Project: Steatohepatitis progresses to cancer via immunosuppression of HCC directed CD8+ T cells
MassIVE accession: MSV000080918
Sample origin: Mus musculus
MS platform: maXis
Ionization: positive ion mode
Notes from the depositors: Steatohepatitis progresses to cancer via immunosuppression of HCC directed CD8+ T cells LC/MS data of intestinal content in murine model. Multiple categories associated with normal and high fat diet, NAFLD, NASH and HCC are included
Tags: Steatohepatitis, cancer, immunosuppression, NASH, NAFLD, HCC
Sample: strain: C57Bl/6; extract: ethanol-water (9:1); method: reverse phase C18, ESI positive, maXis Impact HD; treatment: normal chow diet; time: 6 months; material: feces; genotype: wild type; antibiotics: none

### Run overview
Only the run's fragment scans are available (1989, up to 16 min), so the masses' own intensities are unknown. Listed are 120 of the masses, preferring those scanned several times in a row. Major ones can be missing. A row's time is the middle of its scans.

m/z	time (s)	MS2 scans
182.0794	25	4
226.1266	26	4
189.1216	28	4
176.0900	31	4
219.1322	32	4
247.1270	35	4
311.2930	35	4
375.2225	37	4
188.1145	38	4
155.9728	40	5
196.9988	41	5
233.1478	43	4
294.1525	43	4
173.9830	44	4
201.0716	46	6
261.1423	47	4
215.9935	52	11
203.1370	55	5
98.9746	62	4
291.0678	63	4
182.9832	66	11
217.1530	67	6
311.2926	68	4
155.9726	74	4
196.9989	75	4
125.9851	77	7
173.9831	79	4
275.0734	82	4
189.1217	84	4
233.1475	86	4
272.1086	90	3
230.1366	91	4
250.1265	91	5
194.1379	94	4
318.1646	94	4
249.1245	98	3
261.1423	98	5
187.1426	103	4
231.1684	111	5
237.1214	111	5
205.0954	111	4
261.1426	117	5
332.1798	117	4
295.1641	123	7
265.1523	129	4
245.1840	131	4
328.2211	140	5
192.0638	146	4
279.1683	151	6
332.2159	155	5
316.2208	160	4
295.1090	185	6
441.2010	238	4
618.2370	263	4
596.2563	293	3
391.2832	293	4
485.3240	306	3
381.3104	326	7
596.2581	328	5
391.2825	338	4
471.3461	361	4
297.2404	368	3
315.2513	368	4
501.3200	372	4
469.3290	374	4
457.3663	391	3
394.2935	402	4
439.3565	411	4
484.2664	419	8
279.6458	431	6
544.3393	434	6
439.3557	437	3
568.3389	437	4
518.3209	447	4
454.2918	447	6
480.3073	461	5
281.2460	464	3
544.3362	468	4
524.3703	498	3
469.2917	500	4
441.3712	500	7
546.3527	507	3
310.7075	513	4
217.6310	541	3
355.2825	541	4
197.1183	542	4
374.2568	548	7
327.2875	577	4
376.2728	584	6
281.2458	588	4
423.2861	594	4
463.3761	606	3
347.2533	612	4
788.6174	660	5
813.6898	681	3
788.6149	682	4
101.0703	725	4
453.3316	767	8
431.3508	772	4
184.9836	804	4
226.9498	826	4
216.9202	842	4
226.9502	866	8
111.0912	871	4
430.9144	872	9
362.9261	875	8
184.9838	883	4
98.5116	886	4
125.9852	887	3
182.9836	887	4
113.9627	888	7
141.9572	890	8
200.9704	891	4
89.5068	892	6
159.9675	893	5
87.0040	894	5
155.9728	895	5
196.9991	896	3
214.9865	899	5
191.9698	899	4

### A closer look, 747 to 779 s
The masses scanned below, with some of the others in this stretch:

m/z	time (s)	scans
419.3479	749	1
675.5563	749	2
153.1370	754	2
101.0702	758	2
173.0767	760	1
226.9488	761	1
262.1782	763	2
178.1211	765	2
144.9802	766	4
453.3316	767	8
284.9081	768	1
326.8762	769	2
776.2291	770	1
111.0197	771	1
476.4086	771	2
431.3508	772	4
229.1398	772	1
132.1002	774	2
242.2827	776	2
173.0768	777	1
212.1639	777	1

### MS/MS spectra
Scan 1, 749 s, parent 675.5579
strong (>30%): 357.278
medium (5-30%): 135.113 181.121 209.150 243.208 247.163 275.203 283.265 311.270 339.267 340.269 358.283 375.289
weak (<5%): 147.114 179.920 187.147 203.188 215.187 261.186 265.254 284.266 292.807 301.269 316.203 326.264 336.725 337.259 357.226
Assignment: Ion C42H75O6+, likely [M+H]+ of C42H74O6; structure open.
Assigned peaks: 375.289 C24H39O3+; 357.278 C24H37O2+; 339.267 C24H35O+; 311.270 C23H35+; 301.269 C18H37O3+; 243.208 C18H27+; 209.150 C13H21O2+; 181.121 C11H17O2+
Ranked candidates for C42H74O6 [M+H]+: CCCCCCC(O)CCCCCCCCCCC(=O)OC1CCC2(C)C(CCC3C2CC(O)C2(C)C(C(C)CCC(=O)O)CCC32)C1 (in silico): 0.09; CCCCCCC(O)CCCCCCCCCCC(=O)OC1CCC2(C)C(C1)CC(O)C1C2CCC2(C)C(C(C)CCC(=O)O)CCC12 (in silico): 0.06; CCCCCCC(CCCCCCCCCCC(=O)O)OC(=O)CCC(C)C1CCC2C3CCC4CC(O)CCC4(C)C3CC(O)C12C (in silico): 0.03; not listed: 0.82

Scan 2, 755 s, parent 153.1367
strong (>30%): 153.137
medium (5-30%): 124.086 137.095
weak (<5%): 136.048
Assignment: Tentative composition C9H17N2+. A better scan would help confirm this.

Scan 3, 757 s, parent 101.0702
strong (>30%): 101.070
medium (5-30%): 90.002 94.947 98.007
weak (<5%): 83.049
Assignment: Tentative composition C4H9N2O+. A better scan would help confirm this.

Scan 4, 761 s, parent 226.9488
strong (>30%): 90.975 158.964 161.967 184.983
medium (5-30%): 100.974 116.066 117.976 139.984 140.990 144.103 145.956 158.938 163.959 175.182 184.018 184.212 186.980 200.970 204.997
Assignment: Likely salt cluster ion.

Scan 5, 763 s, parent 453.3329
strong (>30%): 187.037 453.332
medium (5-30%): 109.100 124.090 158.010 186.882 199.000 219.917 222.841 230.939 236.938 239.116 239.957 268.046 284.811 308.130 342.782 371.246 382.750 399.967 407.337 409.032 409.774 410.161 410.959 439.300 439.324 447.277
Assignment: Tentative composition C30H45O3+. A better scan would help confirm this.

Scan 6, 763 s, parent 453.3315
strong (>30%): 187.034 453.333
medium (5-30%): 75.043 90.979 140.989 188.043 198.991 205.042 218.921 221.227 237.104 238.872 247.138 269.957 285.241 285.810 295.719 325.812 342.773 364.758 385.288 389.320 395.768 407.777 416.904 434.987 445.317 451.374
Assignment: Tentative composition C30H45O3+. A better scan would help confirm this.

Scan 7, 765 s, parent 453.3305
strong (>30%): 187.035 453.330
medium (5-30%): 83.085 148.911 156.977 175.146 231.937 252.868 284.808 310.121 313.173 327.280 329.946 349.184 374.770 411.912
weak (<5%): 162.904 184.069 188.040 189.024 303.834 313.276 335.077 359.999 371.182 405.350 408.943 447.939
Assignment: Tentative composition C30H45O3+. A better scan would help confirm this.

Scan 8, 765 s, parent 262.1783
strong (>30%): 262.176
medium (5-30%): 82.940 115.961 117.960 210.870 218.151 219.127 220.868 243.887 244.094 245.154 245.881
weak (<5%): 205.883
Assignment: Tentative composition C16H24NO2+. A better scan would help confirm this.

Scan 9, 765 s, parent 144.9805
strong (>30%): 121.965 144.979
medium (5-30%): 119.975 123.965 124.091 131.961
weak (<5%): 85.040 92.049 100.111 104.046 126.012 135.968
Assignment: Likely inorganic or metal-containing ion.

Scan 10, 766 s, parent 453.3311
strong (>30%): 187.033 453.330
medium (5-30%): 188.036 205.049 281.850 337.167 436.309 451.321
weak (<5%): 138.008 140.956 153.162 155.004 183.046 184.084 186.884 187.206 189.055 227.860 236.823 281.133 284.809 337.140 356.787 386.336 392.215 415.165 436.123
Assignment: Tentative composition C30H45O3+. A better scan would help confirm this.

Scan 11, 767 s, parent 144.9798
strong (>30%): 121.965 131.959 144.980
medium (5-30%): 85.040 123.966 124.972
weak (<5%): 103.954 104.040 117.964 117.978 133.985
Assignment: Likely inorganic or metal-containing ion.

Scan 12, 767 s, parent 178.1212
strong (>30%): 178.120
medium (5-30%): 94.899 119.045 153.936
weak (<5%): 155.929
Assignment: Tentative composition C11H16NO+. A better scan would help confirm this.

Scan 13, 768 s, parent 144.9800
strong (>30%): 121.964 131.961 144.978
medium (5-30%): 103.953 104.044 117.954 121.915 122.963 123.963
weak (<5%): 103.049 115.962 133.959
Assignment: Likely inorganic or metal-containing ion.

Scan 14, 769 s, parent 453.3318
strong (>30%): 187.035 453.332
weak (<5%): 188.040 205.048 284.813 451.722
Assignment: Tentative composition C30H45O3+. A better scan would help confirm this.

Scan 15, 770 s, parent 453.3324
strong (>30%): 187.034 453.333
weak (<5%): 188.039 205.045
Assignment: Tentative composition C28H46NaO3+.
Assigned peaks: 453.333 C28H46NaO3+ (precursor); 187.034 C9H8NaO3+
Ranked candidates for C28H46O3 [M+Na]+: Cc1c(O)cc2c(c1C=O)OC(C)(CCCC(C)CCCC(C)CCCC(C)C)CC2: 0.11; Cc1cc(O)c(C=O)c2c1OC(C)(CCCC(C)CCCC(C)CCCC(C)C)CC2: 0.10; CC(=O)c1c(O)ccc2c1OC(C)(CCCC(C)CCCC(C)CCCC(C)C)CC2: 0.06; CC(=O)c1cc2c(cc1O)OC(C)(CCCC(C)CCCC(C)CCCC(C)C)CC2: 0.04; not listed: 0.69

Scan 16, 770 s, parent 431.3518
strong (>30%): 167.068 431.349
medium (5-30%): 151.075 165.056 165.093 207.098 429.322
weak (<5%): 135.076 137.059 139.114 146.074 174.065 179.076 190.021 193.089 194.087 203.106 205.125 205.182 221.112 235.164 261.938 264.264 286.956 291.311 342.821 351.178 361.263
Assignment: Tentative composition C28H47O3+. A better scan would help confirm this.

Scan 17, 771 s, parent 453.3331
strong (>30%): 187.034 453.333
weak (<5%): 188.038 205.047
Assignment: Tentative composition C28H46NaO3+.
Assigned peaks: 453.333 C28H46NaO3+ (precursor); 187.034 C9H8NaO3+
Ranked candidates for C28H46O3 [M+Na]+: Cc1c(O)cc2c(c1C=O)OC(C)(CCCC(C)CCCC(C)CCCC(C)C)CC2: 0.11; Cc1cc(O)c(C=O)c2c1OC(C)(CCCC(C)CCCC(C)CCCC(C)C)CC2: 0.10; CC(=O)c1c(O)ccc2c1OC(C)(CCCC(C)CCCC(C)CCCC(C)C)CC2: 0.06; CC(=O)c1cc2c(cc1O)OC(C)(CCCC(C)CCCC(C)CCCC(C)C)CC2: 0.04; not listed: 0.69

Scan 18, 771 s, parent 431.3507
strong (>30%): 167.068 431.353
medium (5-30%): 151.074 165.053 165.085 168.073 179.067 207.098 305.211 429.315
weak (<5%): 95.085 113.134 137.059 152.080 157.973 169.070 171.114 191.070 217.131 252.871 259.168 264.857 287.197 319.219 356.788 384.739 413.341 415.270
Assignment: Tentative composition C28H47O3+.
Assigned peaks: 431.353 C28H47O3+ (precursor); 413.341 C28H45O2+ (loss of H2O); 305.211 C19H29O3+; 287.197 C19H27O2+; 259.168 C17H23O2+; 207.098 C12H15O3+; 191.070 C11H11O3+; 171.114 C13H15+; 167.068 C9H11O3+; 165.053 C9H9O3+; 151.074 C9H11O2+; 137.059 C8H9O2+; 95.085 C7H11+

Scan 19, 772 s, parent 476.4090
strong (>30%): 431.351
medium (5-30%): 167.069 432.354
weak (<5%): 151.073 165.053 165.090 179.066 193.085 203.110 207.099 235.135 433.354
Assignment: Tentative composition C30H54NO3+. A better scan would help confirm this.
Assigned peaks: 431.351 C28H47O3+ (loss of C2H7N); 167.069 C9H11O3+

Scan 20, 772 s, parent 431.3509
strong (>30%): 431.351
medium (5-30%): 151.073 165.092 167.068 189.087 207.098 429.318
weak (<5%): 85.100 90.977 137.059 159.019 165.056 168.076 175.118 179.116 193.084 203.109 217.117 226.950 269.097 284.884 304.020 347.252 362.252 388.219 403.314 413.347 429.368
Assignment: Tentative composition C28H47O3+.
Assigned peaks: 431.351 C28H47O3+ (precursor); 403.314 C26H43O3+ (loss of C2H4); 347.252 C22H35O3+ (loss of C6H12); 207.098 C12H15O3+; 193.084 C11H13O3+; 167.068 C9H11O3+; 151.073 C9H11O2+; 137.059 C8H9O2+; 85.100 C6H13+

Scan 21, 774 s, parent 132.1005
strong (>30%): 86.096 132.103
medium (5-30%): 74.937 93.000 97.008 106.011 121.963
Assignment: Tentative formulas, best first: C6H14NO2+ 0.15. Neutral losses: CH2O2 to 86.096. Low-mass fragments fit 86.096 C5H12N+. Possible markers: 86.096 (leucine or isoleucine immonium).

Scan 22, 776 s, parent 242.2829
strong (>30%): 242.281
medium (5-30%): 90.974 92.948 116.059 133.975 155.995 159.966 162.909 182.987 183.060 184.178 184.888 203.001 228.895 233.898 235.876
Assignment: Tentative composition C16H36N+. Much of the strong signal is not assigned to this ion.

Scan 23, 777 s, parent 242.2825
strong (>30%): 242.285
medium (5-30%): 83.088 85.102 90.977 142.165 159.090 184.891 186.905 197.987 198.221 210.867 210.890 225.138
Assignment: Tentative composition C16H36N+.

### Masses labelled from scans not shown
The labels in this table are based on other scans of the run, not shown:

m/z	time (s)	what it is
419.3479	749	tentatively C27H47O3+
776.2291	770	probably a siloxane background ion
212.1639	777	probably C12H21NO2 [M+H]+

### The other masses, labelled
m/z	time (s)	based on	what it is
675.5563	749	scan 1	probably C42H74O6 [M+H]+
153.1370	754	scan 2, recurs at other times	tentatively C9H17N2+ (perhaps background, or a peak's tail)
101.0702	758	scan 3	tentatively C4H9N2O+
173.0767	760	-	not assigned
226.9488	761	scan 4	probably a salt cluster ion
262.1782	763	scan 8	tentatively C16H24NO2+
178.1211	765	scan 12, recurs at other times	tentatively C11H16NO+ (perhaps background, or a peak's tail)
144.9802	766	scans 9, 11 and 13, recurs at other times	probably an inorganic or metal-containing ion (perhaps background, or a peak's tail)
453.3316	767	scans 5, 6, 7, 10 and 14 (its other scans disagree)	tentatively C30H45O3+
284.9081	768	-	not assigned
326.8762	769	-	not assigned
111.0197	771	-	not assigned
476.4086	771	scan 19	tentatively C30H54NO3+
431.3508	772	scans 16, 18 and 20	tentatively C28H47O3+
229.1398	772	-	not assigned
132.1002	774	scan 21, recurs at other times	not assigned (perhaps background, or a peak's tail)
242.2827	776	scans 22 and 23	tentatively C16H36N+ (the spectrum may be mixed)
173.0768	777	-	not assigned